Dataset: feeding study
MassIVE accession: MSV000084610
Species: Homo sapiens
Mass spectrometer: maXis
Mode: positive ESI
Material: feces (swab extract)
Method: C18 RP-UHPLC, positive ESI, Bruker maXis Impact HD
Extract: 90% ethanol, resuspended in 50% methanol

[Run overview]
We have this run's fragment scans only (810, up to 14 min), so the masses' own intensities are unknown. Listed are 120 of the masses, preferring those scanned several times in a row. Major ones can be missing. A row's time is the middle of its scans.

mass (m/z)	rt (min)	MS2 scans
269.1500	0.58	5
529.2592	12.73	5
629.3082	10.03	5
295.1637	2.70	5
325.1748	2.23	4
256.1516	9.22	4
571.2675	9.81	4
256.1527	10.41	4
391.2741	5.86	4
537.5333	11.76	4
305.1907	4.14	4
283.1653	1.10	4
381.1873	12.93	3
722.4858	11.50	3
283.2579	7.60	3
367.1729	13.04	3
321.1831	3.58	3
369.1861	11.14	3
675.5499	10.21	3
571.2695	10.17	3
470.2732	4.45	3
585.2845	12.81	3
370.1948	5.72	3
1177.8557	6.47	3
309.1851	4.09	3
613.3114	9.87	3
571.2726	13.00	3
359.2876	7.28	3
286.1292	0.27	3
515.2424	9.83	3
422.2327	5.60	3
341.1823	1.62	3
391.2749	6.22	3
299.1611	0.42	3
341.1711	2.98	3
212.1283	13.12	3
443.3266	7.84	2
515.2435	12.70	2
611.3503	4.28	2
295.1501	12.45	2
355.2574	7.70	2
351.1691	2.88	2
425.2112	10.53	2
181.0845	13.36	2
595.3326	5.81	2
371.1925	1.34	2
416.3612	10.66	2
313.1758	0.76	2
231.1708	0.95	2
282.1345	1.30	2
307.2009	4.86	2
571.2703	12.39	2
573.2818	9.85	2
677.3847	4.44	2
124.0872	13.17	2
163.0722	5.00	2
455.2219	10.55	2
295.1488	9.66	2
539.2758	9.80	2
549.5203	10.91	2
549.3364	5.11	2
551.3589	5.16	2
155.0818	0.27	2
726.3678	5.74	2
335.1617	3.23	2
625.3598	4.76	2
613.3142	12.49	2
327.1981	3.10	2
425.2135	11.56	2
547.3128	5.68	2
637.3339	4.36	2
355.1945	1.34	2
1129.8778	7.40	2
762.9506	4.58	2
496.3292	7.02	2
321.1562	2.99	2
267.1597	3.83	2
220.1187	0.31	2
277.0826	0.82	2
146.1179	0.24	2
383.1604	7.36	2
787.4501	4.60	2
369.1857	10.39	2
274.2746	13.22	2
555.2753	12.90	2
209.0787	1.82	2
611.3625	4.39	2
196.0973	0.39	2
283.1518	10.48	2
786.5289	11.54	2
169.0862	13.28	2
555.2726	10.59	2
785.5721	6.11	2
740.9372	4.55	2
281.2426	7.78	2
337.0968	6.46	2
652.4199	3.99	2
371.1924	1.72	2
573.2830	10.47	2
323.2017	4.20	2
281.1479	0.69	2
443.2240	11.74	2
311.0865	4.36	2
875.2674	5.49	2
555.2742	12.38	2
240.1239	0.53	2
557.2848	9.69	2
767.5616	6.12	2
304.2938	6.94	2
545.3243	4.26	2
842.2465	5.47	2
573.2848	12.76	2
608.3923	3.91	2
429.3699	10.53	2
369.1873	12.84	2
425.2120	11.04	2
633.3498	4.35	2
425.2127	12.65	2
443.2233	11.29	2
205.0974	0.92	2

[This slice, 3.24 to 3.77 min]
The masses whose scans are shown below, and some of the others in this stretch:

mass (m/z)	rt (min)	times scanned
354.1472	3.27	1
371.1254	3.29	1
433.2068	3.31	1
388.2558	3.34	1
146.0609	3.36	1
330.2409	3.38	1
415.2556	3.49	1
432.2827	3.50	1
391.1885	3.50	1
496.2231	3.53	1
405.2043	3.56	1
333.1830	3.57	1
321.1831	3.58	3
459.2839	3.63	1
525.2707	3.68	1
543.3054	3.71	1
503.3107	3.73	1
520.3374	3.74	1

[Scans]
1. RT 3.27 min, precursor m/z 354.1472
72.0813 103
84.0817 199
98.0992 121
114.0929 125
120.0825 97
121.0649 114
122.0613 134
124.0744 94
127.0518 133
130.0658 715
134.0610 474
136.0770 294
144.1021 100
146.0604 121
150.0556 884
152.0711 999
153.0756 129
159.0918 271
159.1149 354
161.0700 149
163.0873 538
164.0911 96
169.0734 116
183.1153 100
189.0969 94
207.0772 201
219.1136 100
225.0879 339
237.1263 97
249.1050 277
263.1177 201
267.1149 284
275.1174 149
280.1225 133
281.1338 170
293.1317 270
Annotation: Reads as metal adduct ion.

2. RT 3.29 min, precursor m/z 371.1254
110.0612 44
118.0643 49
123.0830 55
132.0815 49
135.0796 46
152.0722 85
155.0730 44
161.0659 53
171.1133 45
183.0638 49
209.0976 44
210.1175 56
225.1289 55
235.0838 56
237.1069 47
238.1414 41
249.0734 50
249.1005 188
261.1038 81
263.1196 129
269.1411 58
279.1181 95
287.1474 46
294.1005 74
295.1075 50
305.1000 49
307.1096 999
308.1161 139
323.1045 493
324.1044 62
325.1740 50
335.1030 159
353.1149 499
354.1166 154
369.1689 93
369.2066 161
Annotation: Ranked ion formulas (unconfirmed): C16H23N2O6S+ 0.12. Mass differences fit H2O to 353.1149, 2 H2O to 335.1030, CH2O2 + H2O to 307.1096.

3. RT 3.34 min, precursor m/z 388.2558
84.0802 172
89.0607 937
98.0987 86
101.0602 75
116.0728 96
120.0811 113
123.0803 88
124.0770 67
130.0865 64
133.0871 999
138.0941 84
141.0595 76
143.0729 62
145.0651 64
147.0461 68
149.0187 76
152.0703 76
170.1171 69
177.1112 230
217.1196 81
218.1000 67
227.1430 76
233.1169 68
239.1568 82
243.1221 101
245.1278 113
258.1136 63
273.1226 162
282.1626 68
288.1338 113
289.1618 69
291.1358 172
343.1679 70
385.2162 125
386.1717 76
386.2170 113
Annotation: Likely Octaethylene glycol, OCCOCCOCCOCCOCCOCCOCCOCCO (C16H34O9, [M+NH4]+). This scan alone may not settle the call.
Candidates for C16H34O9 [M+NH4]+, with the chance of each:
Octaethylene glycol, OCCOCCOCCOCCOCCOCCOCCOCCO, p=84%
something else, p=16%

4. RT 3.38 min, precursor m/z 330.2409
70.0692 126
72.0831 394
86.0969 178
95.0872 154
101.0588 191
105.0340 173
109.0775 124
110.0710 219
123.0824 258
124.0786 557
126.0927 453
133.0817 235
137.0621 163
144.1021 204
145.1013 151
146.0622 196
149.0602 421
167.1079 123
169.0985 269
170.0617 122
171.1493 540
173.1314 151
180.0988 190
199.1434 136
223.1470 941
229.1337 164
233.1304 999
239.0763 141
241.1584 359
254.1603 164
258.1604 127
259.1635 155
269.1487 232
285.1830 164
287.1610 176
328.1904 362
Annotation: Ion formula probably C16H32N3O4+. This scan alone may not settle the call. Some main peaks are unassigned, so the spectrum may be mixed.

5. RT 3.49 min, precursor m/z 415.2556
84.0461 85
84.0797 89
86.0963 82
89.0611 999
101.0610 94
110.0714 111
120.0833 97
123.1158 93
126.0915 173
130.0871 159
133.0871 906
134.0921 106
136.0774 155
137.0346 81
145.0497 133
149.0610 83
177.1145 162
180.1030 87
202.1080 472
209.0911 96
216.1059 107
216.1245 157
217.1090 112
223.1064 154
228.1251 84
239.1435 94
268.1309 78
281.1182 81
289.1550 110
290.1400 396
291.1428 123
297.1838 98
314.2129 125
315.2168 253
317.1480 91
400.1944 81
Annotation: Likely Nonaethylene glycol, OCCOCCOCCOCCOCCOCCOCCOCCOCCO (C18H38O10, [M+H]+). This scan alone may not settle the call.
Candidates for C18H38O10 [M+H]+, with the chance of each:
Nonaethylene glycol, OCCOCCOCCOCCOCCOCCOCCOCCOCCO, p=75%
something else, p=25%

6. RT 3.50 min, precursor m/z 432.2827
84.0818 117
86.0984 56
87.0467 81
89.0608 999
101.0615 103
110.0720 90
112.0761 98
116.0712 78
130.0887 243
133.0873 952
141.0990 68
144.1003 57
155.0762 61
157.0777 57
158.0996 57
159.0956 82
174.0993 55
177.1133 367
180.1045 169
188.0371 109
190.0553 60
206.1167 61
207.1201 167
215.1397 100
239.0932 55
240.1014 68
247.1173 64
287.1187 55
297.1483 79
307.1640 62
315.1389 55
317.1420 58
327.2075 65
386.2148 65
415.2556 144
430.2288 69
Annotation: Elutes with scan 5, and together they fit one molecule, C18H38O10, as [M+H]+ there and [M+NH4]+ here. Tentatively Nonaethylene glycol, OCCOCCOCCOCCOCCOCCOCCOCCOCCO (C18H38O10, [M+NH4]+). Another ion of the same compound would help confirm this.

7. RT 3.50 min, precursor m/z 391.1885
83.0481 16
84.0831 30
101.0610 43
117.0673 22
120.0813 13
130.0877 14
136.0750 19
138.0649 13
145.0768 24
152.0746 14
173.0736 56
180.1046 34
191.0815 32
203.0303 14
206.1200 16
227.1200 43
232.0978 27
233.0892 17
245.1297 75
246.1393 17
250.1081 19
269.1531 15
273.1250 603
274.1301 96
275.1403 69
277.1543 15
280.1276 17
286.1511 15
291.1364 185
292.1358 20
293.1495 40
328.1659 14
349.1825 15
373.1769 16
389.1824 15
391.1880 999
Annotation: Ranked ion formulas (unconfirmed): C17H31N2O6S+ 0.28. Mass differences fit C6H10O4 to 245.1297. Small ions: 101.0610 C5H9O2+.

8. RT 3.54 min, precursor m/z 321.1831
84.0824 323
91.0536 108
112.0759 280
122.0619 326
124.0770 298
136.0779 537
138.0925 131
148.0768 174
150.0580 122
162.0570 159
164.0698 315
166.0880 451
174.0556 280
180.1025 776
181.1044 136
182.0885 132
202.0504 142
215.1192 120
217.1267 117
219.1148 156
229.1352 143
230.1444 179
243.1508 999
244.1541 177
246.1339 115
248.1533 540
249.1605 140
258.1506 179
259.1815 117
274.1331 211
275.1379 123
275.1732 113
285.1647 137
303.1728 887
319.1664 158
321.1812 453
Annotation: Ranked ion formulas (unconfirmed): C14H29N2O4S+ 0.17. Mass differences fit H2O to 303.1728. Small ions: 124.0770 C7H10NO+, 84.0824 C5H10N+.

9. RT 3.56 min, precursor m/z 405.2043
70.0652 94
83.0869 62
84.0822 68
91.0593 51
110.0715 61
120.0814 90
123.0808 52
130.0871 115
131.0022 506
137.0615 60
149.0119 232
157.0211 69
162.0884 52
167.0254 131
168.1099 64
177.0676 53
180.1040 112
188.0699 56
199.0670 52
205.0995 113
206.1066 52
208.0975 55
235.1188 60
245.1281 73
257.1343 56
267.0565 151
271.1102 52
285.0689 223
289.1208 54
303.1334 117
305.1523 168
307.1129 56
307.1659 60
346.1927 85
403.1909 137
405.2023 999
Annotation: Small ions: 120.0814 C8H10N+, 84.0822 C5H10N+, 83.0869 C6H11+, 70.0652 C4H8N+.

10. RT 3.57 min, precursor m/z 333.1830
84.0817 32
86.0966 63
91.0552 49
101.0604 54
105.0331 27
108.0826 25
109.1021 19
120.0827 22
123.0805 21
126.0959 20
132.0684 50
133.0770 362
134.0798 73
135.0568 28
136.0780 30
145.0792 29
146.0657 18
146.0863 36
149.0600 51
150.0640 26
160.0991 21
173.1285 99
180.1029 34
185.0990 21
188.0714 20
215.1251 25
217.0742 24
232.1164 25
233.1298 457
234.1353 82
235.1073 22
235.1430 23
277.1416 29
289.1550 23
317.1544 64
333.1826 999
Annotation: Small ions: 86.0966 C5H12N+, 84.0817 C5H10N+.

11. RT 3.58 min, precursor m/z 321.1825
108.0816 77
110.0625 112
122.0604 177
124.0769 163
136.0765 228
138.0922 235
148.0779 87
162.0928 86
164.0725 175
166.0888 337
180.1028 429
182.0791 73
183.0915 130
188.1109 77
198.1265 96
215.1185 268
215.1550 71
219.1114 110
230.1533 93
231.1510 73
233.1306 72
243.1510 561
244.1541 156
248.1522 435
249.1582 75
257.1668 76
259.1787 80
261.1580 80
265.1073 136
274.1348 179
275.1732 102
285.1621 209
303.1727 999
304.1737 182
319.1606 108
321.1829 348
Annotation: Mass differences fit H2O to 303.1727, 2 H2O to 285.1621. Small ions: 108.0816 C7H10N+.

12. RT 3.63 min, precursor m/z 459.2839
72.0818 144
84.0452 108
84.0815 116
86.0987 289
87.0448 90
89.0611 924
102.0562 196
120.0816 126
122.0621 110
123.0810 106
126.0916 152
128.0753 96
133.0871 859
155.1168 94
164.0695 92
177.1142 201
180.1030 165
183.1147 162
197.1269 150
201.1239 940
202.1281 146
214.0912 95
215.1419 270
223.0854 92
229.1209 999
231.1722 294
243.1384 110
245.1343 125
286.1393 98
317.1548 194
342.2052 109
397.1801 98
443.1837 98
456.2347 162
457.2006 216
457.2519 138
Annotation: Small ions: 102.0562 C4H8NO2+, 89.0611 C4H9O2+, 84.0815 C5H10N+, 84.0452 C4H6NO+, 72.0818 C4H10N+.

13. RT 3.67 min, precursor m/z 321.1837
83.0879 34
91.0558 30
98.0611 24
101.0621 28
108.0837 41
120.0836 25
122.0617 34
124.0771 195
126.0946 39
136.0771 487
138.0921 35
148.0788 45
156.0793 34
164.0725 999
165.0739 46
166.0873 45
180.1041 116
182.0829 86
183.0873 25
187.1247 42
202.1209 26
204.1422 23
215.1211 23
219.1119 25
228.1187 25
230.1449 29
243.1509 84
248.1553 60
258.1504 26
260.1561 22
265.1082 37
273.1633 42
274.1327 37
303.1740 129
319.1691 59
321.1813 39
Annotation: Ion formula probably C17H25N2O4+. This spectrum alone may not be enough to confirm it. Some main peaks are unassigned, so the spectrum may be mixed.

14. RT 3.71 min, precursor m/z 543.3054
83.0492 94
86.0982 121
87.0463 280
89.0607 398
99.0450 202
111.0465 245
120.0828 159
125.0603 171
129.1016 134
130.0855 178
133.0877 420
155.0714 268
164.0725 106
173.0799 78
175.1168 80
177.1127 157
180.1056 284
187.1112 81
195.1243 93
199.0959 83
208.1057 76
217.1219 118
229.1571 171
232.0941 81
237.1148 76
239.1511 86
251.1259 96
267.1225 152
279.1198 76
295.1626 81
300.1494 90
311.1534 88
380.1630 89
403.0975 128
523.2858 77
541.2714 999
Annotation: Small ions: 89.0607 C4H9O2+.

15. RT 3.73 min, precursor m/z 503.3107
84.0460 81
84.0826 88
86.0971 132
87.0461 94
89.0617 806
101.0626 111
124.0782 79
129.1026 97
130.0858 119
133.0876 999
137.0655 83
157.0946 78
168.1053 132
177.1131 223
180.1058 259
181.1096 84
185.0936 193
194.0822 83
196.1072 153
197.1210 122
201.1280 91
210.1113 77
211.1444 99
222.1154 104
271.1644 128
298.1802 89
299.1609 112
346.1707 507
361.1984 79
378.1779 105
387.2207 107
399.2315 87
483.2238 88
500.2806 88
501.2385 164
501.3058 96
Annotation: Small ions: 86.0971 C5H12N+, 84.0460 C4H6NO+.

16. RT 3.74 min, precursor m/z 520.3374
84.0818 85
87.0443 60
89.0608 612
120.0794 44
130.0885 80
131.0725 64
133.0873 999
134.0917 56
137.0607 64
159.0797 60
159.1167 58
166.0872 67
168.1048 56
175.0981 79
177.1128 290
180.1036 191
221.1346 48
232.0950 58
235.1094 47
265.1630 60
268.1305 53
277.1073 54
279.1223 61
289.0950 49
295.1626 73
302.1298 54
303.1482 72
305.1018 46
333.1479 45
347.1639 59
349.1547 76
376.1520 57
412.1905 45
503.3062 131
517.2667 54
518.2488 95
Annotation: Fragment formulas: 133.0873 C6H13O3+, 89.0608 C4H9O2+. Likely undecaethylene glycol, OCCOCCOCCOCCOCCOCCOCCOCCOCCOCCOCCO (C22H46O12, [M+NH4]+). Class: Organooxygen compounds.
Candidates for C22H46O12 [M+NH4]+, with the chance of each:
undecaethylene glycol, OCCOCCOCCOCCOCCOCCOCCOCCOCCOCCOCCO, p=82%
something else, p=18%

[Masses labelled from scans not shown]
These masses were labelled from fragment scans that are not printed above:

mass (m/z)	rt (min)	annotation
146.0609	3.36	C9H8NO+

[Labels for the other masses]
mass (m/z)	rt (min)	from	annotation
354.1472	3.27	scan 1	probably a metal adduct ion
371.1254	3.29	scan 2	unlabelled
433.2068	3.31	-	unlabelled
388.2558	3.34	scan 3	likely Octaethylene glycol, C16H34O9 [M+NH4]+, usually a lab contaminant
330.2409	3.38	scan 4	tentatively C16H32N3O4+ (the spectrum may be mixed)
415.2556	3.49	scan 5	likely Nonaethylene glycol, C18H38O10 [M+H]+, usually a lab contaminant
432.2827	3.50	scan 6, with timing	probably [M+NH4]+ of the molecule that gives 415.2556 (likely Nonaethylene glycol), usually a lab contaminant
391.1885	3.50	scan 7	unlabelled
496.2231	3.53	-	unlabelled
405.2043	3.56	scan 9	unlabelled
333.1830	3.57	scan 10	unlabelled
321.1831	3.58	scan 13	tentatively C17H25N2O4+ (the spectrum may be mixed)
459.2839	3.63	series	probably a PEG-type polymer or detergent, in a series 44.026 Da apart in neutral mass
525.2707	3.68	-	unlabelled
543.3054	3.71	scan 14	unlabelled
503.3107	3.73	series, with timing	probably [M+H]+ of the molecule that gives 520.3374 (likely undecaethylene glycol), usually a lab contaminant
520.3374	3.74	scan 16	likely undecaethylene glycol, C22H46O12 [M+NH4]+, usually a lab contaminant

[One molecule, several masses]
- At 3.49 min, 2 masses probably come from one molecule, likely Nonaethylene glycol (C18H38O10), usually a lab contaminant: 415.2556 [M+H]+ and 432.2827 [M+NH4]+.
- At 3.74 min, 2 masses probably come from one molecule, likely undecaethylene glycol (C22H46O12), usually a lab contaminant: 520.3374 [M+NH4]+ and 503.3107 [M+H]+.